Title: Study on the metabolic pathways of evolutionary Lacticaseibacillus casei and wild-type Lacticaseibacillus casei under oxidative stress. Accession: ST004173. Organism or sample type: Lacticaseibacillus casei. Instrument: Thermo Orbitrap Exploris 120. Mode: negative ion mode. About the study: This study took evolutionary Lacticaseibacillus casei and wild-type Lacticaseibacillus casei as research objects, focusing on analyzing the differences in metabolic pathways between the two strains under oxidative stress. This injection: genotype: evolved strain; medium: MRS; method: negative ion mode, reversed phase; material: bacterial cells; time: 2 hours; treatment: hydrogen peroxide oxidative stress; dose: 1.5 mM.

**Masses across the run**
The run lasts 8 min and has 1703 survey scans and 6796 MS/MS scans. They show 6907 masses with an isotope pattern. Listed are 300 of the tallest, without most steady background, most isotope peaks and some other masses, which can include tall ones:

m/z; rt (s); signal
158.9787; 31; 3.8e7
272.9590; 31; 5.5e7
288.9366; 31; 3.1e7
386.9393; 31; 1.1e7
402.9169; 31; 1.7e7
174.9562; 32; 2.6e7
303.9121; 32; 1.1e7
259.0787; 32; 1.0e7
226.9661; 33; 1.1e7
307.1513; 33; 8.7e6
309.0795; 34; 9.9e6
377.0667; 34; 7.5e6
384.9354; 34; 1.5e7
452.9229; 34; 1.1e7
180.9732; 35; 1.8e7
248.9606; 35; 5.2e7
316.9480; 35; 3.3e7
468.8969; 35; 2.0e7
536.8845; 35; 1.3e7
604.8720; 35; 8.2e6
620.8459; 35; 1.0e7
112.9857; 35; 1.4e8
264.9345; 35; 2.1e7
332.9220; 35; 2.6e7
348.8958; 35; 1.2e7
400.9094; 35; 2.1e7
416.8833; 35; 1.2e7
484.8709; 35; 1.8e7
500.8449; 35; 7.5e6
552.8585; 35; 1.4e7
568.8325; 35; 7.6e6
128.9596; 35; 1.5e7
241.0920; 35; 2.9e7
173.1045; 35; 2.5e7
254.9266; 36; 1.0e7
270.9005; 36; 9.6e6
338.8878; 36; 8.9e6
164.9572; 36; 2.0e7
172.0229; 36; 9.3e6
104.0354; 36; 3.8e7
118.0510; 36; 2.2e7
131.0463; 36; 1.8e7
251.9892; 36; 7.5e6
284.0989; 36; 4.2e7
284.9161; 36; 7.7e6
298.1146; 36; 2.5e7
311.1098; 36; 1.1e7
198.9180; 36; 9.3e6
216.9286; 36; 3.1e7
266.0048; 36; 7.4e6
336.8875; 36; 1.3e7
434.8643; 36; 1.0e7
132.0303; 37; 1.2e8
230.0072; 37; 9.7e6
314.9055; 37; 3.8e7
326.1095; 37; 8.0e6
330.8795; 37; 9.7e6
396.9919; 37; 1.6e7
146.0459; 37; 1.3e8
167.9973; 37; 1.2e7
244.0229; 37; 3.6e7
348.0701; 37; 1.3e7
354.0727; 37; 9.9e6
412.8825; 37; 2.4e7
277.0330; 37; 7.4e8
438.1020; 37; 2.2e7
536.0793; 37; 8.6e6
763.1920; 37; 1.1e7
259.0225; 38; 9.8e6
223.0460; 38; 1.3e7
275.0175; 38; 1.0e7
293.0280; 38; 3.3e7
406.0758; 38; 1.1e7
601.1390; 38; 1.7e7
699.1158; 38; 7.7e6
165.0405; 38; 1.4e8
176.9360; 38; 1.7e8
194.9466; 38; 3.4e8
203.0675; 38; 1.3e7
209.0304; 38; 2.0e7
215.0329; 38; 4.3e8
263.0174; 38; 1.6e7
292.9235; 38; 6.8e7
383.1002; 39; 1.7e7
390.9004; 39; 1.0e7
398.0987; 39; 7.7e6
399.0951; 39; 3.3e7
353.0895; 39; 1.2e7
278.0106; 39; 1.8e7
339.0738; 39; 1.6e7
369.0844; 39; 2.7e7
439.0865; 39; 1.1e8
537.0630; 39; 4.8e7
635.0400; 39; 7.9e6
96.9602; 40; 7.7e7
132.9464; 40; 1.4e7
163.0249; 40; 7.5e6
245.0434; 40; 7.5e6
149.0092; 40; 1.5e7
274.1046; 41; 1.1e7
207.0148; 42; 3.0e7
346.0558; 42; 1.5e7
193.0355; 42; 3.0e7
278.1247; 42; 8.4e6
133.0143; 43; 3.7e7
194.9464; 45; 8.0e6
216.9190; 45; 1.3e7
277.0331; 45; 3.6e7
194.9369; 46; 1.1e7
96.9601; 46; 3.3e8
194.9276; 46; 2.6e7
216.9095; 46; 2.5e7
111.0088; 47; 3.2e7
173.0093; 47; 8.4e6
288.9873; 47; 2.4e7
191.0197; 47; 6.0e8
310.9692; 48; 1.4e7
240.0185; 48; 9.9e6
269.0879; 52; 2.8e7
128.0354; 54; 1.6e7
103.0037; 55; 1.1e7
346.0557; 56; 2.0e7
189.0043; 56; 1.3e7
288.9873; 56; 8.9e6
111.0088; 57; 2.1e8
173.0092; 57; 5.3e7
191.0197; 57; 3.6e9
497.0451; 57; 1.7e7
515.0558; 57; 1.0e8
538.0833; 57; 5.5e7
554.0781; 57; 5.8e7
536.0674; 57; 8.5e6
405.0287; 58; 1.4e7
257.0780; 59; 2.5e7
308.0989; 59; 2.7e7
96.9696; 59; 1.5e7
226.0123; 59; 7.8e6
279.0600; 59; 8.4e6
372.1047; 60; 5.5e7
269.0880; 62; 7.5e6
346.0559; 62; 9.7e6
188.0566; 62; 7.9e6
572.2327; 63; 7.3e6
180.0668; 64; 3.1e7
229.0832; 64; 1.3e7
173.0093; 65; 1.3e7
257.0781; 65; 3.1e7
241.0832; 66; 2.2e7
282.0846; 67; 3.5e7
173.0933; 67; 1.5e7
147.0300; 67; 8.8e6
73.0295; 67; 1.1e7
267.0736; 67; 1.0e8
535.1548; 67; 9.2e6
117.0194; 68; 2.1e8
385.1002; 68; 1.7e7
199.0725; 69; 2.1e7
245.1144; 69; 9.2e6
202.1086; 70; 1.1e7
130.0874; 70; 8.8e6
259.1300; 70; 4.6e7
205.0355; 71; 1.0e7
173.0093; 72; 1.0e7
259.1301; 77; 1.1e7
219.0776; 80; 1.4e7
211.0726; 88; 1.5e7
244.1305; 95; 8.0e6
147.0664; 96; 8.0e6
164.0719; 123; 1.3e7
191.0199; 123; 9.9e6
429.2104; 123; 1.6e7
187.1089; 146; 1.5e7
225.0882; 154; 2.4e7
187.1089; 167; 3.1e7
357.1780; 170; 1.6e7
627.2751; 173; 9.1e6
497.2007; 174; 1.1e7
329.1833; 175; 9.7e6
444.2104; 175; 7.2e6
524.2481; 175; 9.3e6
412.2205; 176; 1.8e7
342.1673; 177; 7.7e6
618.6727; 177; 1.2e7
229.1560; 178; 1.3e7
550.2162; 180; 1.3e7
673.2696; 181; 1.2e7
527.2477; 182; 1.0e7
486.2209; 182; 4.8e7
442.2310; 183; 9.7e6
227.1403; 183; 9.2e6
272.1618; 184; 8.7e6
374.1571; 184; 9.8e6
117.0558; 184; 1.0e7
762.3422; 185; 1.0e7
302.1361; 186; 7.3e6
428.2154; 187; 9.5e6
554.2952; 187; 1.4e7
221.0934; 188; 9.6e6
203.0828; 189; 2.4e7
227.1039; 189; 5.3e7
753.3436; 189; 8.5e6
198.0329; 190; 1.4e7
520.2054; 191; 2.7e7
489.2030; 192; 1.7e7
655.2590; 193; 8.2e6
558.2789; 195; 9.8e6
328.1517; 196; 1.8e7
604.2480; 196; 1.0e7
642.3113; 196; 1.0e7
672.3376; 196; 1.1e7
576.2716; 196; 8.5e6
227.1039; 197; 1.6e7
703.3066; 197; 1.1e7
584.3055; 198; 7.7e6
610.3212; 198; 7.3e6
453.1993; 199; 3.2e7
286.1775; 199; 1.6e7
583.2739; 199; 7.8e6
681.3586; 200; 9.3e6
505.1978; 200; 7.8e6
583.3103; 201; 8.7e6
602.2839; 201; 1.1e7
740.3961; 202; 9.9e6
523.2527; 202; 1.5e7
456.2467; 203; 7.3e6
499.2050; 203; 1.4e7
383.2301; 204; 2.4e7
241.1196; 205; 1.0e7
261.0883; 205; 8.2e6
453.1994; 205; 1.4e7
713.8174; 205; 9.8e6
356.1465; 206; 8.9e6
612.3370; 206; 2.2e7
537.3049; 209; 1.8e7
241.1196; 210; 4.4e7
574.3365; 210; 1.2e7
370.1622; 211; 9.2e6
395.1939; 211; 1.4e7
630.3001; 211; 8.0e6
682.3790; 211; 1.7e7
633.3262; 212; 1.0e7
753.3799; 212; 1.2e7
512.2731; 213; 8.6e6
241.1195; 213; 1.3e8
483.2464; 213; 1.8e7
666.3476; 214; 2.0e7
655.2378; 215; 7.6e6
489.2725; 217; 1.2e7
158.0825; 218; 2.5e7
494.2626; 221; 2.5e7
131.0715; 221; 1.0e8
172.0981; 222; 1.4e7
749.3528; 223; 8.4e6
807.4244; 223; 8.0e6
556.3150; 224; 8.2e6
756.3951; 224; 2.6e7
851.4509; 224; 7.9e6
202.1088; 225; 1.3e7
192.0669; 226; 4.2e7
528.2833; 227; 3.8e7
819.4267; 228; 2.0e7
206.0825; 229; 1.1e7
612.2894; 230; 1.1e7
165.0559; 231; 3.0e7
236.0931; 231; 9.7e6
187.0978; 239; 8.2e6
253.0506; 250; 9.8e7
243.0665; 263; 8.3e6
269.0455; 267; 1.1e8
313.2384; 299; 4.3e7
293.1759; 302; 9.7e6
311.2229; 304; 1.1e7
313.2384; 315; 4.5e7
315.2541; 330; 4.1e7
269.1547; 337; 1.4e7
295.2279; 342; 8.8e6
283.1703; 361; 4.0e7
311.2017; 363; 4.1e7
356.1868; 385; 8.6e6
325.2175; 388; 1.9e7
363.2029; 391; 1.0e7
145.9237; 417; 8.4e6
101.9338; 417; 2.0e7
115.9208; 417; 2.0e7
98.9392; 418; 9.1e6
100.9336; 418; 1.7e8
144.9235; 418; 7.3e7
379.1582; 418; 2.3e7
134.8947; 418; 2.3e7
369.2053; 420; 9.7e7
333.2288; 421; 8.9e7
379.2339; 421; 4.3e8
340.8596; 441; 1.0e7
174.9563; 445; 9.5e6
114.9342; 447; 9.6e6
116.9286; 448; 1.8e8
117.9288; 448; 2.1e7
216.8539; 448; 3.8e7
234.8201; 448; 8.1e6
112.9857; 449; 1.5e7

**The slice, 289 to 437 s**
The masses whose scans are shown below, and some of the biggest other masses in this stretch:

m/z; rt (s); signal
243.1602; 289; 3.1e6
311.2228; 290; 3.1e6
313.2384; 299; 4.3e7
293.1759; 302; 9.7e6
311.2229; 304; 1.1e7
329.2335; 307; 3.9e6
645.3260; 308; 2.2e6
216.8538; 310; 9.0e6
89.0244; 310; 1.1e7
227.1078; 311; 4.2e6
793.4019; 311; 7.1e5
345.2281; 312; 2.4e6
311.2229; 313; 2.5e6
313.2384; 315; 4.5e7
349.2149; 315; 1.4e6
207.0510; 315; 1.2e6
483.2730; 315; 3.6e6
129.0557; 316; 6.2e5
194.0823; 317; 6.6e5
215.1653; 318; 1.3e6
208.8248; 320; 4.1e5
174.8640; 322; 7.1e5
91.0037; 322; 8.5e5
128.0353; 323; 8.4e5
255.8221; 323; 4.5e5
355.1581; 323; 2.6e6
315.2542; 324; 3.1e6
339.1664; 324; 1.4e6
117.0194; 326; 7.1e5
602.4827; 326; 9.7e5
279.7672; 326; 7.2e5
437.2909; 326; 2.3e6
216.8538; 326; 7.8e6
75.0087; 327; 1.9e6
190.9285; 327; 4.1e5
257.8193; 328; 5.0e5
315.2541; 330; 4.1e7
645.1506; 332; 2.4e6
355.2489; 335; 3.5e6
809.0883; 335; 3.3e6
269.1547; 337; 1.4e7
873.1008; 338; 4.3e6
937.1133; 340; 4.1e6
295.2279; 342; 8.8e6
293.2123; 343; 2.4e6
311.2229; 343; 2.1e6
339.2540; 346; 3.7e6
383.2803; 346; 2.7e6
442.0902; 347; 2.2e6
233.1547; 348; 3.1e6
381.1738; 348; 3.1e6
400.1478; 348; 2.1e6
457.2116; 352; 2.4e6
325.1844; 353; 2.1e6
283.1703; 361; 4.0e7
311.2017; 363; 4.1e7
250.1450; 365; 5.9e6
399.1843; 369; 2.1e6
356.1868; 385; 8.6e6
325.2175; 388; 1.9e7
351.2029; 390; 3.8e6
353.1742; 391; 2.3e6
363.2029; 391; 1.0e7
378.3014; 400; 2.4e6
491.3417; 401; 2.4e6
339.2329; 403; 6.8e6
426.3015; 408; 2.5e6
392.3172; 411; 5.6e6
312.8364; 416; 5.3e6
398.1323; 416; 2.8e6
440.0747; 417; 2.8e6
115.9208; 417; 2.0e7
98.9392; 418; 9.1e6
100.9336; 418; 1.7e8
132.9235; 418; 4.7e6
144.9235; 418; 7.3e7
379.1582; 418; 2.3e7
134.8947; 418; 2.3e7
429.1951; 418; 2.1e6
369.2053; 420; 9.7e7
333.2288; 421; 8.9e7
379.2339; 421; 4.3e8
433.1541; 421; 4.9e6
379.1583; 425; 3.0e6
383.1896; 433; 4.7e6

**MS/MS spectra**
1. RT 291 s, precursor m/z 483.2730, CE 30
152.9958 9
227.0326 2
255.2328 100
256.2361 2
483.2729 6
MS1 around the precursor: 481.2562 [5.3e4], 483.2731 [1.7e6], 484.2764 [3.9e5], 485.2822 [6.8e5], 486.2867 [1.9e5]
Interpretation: Level 3: LPG 16:0 | C22H45O9P | [M-H]-.
Annotated peaks: 483.2729 C22H44O9P- (precursor) | 255.2328 C16H31O2- | 152.9958 C3H6O5P-

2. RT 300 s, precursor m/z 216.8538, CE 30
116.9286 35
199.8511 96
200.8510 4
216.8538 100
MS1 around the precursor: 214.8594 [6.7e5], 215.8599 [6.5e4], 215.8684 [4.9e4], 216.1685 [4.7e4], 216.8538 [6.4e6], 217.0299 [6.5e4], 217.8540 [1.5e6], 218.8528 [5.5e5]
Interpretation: Reads as inorganic or metal-containing ion.

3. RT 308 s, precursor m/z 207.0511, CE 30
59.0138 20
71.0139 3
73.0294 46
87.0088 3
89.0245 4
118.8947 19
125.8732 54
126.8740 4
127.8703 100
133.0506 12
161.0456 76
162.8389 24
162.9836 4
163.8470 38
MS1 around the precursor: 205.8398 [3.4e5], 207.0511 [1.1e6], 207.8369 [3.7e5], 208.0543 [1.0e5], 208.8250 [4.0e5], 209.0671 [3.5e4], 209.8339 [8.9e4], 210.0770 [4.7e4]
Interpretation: Ion formula C7H11O7-; adduct and structure open. Some main peaks are unassigned, so the spectrum may be mixed.

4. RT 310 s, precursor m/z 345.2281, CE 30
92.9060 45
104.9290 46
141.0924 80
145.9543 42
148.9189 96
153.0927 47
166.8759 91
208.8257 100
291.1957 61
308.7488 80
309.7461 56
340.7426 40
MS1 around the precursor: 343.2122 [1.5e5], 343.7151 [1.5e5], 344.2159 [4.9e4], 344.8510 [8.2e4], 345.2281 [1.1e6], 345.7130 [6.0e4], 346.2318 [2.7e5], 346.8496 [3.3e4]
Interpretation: Ion formula probably C18H33O6-. This ion alone may not settle the call. Some main peaks are unassigned, so the spectrum may be mixed.

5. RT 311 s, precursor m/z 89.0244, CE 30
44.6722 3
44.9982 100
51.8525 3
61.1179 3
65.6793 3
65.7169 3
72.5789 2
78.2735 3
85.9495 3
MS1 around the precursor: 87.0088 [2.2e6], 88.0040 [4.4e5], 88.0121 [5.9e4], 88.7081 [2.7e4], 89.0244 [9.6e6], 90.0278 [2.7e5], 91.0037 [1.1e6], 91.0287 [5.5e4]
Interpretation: Ion formula C3H5O3-; adduct and structure open. This scan alone may not settle the call.
Annotated peaks: 44.9982 CHO2-

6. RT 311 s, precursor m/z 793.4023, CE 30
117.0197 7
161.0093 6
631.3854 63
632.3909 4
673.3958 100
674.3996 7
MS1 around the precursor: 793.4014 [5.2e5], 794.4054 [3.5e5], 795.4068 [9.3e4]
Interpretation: [M-H]- of C41H62O15; a weak lead is Betavulgaroside IV, CC1(C)CCC2(C(=O)O)CCC3(C)C(=CCC4C5(C)CCC(OC6OC(C(=O)O)C(O)C(OC(OCC(=O)O)C(O)C(=O)O)C6O)C(C)(C)C5CCC43C)C2C1 or something close to it.
Annotated peaks: 673.3958 C38H57O10- | 631.3854 C36H55O9- | 161.0093 C5H5O6- | 117.0197 C4H5O4-

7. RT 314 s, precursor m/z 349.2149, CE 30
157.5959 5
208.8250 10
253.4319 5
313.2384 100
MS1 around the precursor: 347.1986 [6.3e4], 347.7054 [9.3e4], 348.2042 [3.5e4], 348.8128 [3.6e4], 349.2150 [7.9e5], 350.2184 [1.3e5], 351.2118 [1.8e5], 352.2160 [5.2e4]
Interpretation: Ion formula probably C18H34ClO4-.
Annotated peaks: 313.2384 C18H33O4-

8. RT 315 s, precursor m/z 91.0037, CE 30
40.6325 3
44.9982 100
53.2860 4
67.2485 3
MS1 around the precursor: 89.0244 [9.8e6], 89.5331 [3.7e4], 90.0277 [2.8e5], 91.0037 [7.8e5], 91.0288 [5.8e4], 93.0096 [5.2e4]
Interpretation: Ion formula C2H3O4-; adduct and structure open. This scan alone may not settle the call.
Annotated peaks: 44.9982 CHO2-

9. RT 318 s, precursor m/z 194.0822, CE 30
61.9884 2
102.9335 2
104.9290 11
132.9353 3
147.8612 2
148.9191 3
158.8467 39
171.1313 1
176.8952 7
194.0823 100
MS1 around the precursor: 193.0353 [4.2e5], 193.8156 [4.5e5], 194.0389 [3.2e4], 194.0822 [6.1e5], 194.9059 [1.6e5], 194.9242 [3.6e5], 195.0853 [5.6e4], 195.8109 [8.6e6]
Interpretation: Reads as inorganic or metal-containing ion.

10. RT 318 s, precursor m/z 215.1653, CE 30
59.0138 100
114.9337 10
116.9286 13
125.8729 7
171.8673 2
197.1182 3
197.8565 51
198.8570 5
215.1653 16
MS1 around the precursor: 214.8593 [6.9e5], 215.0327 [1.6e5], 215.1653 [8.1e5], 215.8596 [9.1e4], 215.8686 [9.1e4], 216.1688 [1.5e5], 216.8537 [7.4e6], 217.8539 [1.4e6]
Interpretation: [M-H]- of C12H24O3; a weak lead is 3-hydroxylauric acid, CCCCCCCCCC(O)CC(=O)O or something close to it. The spectrum may be mixed.
Annotated peaks: 215.1653 C12H23O3- (precursor) | 59.0138 C2H3O2-

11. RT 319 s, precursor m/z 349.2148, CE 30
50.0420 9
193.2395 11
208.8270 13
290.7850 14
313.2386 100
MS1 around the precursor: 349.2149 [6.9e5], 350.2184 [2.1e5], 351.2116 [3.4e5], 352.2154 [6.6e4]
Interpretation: Likely formula C18H34O4 ([M+Cl]-, ion C18H34ClO4-).
Annotated peaks: 313.2386 C18H33O4-

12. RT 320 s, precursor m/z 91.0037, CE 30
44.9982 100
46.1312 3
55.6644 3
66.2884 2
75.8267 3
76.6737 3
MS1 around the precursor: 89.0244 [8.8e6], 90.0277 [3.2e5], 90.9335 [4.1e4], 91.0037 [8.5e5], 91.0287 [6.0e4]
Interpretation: Ion formula C2H3O4-; adduct and structure open. This scan alone may not settle the call.
Annotated peaks: 44.9982 CHO2-

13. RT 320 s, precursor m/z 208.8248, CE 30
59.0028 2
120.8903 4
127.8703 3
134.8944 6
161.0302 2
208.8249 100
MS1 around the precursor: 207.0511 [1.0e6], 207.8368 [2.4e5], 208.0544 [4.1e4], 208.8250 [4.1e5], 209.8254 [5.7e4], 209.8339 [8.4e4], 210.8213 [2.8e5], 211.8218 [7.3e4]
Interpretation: Reads as inorganic or metal-containing ion.

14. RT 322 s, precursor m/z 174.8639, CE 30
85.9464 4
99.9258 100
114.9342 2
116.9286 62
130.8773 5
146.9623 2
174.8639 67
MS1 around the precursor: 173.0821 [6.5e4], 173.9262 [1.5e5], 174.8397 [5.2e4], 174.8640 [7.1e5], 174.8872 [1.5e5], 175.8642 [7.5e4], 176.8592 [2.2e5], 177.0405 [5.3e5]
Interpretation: Reads as inorganic or metal-containing ion.

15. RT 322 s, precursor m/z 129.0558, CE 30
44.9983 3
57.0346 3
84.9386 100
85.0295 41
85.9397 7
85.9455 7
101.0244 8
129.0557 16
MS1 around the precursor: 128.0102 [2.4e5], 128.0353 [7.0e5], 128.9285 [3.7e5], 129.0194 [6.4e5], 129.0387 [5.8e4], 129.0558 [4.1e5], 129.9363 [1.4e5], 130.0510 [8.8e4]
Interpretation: Ion formula C6H9O3-; adduct and structure open. Some main peaks are unassigned, so the spectrum may be mixed. The spectrum may be mixed.

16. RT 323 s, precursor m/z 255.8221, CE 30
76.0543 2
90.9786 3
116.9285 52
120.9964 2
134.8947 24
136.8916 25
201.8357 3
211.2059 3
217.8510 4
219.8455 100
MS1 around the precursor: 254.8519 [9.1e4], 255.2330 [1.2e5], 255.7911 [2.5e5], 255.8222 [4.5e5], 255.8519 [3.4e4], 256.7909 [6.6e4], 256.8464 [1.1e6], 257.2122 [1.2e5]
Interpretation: Reads as inorganic or metal-containing ion.

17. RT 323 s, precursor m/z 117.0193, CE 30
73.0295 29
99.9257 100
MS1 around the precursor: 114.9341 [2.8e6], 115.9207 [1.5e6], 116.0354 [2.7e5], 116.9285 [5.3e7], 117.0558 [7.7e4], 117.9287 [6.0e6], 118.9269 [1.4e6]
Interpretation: Ion formula C4H5O4-; adduct and structure open. The spectrum may be mixed.

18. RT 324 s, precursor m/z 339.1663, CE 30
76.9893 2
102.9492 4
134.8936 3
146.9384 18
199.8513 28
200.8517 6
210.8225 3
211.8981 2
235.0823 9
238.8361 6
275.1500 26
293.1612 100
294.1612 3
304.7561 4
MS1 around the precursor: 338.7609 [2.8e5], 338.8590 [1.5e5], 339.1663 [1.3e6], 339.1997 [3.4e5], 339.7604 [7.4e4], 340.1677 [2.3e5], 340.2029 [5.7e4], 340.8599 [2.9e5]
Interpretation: Neutral losses: CH2O2 to 293.1612, CH2O2 + H2O to 275.1500. Candidate ion formulas, none certain: C14H27O9- 0.84. If C14H27O9-: assigned product ions: 293.1612 C13H25O7-, 275.1500 C13H23O6-, 235.0823 C9H15O7-. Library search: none.

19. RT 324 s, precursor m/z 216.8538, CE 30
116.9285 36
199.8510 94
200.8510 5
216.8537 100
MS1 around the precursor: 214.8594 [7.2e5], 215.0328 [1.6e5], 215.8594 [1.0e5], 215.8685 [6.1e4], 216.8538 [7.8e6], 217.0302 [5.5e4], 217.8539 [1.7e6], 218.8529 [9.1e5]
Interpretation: Reads as inorganic or metal-containing ion.

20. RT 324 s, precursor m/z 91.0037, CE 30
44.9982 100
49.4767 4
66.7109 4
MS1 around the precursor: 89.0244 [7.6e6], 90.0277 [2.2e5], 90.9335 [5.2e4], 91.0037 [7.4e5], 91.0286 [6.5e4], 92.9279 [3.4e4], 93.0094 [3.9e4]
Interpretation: Ion formula C2H3O4-; adduct and structure open. This scan alone may not settle the call.
Annotated peaks: 44.9982 CHO2-

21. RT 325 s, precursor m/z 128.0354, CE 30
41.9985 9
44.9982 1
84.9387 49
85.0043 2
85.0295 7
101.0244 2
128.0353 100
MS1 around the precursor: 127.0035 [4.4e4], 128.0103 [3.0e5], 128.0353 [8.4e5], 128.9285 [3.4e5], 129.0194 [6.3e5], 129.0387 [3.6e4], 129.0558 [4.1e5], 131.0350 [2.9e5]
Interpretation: Ion formula C5H6NO3-; adduct and structure open.

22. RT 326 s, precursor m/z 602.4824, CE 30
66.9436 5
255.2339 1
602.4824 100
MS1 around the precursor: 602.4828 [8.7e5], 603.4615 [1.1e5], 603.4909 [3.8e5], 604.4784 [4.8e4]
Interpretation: Ion formula probably C34H68NO5S-.

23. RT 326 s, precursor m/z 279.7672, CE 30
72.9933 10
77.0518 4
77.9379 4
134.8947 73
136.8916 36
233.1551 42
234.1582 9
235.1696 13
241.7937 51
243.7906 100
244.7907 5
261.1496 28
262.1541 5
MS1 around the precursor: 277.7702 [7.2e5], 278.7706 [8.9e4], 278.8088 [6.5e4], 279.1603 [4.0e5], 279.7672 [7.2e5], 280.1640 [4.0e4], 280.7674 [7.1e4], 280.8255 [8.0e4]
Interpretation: Reads as inorganic or metal-containing ion. This scan alone may not settle the call.

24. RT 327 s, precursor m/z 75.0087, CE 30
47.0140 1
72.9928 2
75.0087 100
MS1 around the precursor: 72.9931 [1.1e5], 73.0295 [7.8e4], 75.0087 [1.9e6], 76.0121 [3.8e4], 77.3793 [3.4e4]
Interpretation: Ion formula C2H3O3-; adduct and structure open. This scan alone may not settle the call.

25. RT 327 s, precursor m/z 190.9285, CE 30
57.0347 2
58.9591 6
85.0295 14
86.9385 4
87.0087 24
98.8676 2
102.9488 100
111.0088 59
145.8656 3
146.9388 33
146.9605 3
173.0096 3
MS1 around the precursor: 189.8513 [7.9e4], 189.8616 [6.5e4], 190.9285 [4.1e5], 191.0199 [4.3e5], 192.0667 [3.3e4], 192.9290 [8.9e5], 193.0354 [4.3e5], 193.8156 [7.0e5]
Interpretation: Reads as inorganic or metal-containing ion. The spectrum may be mixed.

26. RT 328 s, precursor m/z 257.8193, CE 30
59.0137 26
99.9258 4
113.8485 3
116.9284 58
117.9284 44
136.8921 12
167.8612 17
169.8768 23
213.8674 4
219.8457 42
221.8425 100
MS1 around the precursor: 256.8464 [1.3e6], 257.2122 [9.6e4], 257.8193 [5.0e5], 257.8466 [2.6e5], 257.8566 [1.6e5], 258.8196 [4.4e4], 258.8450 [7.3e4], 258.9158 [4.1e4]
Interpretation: Reads as inorganic or metal-containing ion. The spectrum may be mixed.

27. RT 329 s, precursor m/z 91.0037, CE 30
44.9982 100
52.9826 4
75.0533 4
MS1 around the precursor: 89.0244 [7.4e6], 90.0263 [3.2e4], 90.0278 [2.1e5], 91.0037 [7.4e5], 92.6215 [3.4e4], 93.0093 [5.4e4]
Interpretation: Ion formula C2H3O4-; adduct and structure open.
Annotated peaks: 44.9982 CHO2-

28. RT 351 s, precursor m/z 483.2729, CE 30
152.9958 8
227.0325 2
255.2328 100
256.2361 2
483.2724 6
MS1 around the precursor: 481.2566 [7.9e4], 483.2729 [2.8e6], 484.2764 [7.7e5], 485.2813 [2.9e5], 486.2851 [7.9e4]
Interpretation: Lipid: LPG 16:0 (C22H45O9P, [M-H]-). Branching and the place of the chain on the backbone are not determined.
Annotated peaks: 483.2724 C22H44O9P- (precursor) | 255.2328 C16H31O2- | 152.9958 C3H6O5P-

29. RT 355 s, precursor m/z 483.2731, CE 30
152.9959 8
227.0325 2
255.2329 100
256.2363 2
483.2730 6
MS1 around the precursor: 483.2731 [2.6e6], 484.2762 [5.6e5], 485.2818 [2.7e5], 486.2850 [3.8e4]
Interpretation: [M-H]- of LPG 16:0, C22H45O9P (rule-based lipid annotation).
Annotated peaks: 483.2730 C22H44O9P- (precursor) | 255.2329 C16H31O2- | 152.9959 C3H6O5P-

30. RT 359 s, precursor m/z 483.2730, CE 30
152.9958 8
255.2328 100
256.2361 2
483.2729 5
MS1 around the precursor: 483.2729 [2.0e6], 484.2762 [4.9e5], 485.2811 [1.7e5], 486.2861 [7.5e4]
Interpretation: lysophosphatidylglycerol; LPG 16:0; C22H45O9P; [M-H]-.
Annotated peaks: 483.2729 C22H44O9P- (precursor) | 255.2328 C16H31O2- | 152.9958 C3H6O5P-

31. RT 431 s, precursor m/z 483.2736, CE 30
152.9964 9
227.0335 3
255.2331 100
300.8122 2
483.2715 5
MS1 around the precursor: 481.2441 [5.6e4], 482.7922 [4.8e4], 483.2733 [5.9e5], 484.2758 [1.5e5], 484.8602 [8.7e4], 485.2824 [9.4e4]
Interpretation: Fragments are those of a lysophosphatidylglycerol. Mass fits LPG 16:0, C22H45O9P, as [M-H]-.
Annotated peaks: 483.2715 C22H44O9P- (precursor) | 255.2331 C16H31O2- | 152.9964 C3H6O5P-

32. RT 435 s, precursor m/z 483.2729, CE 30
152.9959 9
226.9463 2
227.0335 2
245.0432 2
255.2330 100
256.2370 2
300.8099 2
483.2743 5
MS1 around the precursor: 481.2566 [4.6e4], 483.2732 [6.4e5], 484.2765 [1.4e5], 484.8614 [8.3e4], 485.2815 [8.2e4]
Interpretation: lysophosphatidylglycerol; LPG 16:0; C22H45O9P; [M-H]-.
Annotated peaks: 483.2743 C22H44O9P- (precursor) | 255.2330 C16H31O2- | 152.9959 C3H6O5P-

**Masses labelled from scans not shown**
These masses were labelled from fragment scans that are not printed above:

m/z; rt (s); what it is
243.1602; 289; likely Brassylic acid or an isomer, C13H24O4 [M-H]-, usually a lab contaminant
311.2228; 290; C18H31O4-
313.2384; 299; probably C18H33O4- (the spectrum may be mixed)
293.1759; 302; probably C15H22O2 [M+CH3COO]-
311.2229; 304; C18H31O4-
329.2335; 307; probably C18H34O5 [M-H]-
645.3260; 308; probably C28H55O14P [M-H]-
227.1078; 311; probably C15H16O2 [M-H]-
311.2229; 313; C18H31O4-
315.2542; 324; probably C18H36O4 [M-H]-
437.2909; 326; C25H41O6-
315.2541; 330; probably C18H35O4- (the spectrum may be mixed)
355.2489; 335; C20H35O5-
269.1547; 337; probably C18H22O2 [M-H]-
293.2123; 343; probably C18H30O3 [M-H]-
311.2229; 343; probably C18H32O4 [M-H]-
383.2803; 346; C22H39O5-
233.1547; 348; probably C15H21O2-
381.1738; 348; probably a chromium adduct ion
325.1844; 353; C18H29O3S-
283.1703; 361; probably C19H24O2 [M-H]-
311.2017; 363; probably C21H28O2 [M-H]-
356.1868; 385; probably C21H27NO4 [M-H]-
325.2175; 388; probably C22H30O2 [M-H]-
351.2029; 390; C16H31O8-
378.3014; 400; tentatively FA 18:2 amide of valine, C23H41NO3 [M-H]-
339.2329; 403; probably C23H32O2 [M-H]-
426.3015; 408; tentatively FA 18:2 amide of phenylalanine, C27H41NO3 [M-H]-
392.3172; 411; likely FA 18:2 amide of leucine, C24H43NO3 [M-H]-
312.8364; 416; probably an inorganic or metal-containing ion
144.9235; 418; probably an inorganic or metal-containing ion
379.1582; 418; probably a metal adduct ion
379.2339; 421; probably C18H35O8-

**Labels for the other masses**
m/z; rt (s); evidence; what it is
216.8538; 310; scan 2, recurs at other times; probably an inorganic or metal-containing ion (perhaps background, or a peak's tail)
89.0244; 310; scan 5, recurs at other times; probably C3H5O3- (perhaps background, or a peak's tail)
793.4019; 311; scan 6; tentatively Betavulgaroside IV or an isomer, C41H62O15 [M-H]-
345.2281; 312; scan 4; tentatively C18H33O6- (the spectrum may be mixed)
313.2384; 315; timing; probably [M-H]- of the molecule that gives 349.2149 (C18H34O4)
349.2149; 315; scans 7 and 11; probably C18H34O4 [M+Cl]-
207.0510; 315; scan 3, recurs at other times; probably C7H11O7- (the spectrum may be mixed) (perhaps background, or a peak's tail)
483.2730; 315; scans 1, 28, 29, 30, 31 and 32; LPG 16:0, C22H45O9P [M-H]-
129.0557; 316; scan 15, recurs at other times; probably C6H9O3- (the spectrum may be mixed) (perhaps background, or a peak's tail)
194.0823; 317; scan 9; probably an inorganic or metal-containing ion
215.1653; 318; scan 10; tentatively 3-hydroxylauric acid or an isomer, C12H24O3 [M-H]- (the spectrum may be mixed)
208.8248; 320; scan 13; probably an inorganic or metal-containing ion
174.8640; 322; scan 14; probably an inorganic or metal-containing ion
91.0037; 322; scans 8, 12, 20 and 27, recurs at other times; probably C2H3O4- (perhaps background, or a peak's tail)
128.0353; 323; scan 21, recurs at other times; probably C5H6NO3- (perhaps background, or a peak's tail)
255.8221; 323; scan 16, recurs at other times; probably an inorganic or metal-containing ion (perhaps background, or a peak's tail)
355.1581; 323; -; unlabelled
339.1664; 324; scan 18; unlabelled
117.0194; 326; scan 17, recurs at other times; probably C4H5O4- (the spectrum may be mixed) (perhaps background, or a peak's tail)
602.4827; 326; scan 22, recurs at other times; tentatively C34H68NO5S- (perhaps background, or a peak's tail)
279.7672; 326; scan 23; probably an inorganic or metal-containing ion
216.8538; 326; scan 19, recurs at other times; probably an inorganic or metal-containing ion (perhaps background, or a peak's tail)
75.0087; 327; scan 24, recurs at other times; probably C2H3O3- (perhaps background, or a peak's tail)
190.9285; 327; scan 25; probably an inorganic or metal-containing ion
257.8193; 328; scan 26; probably an inorganic or metal-containing ion
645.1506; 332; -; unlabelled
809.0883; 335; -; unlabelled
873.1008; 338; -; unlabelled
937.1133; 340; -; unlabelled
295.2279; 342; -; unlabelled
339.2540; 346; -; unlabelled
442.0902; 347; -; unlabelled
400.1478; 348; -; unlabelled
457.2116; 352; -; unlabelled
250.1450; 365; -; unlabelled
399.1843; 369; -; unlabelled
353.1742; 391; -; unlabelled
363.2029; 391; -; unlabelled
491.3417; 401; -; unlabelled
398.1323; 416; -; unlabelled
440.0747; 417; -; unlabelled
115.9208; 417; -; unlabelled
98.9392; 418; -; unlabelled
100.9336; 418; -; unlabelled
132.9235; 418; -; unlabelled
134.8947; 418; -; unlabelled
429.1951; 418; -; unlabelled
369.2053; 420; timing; probably [M+Cl]- of the molecule that gives 379.2339 (C17H34O6)
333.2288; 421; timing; probably [M-H]- of the molecule that gives 379.2339 (C17H34O6)
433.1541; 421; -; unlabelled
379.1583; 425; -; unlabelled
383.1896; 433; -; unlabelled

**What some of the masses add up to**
- At 315 s, 2 masses probably come from one molecule, C18H34O4: 349.2149 [M+Cl]- and 313.2384 [M-H]-.
- At 421 s, 3 masses probably come from one molecule, C17H34O6: 379.2339 [M+HCOO]-, 333.2288 [M-H]- and 369.2053 [M+Cl]-.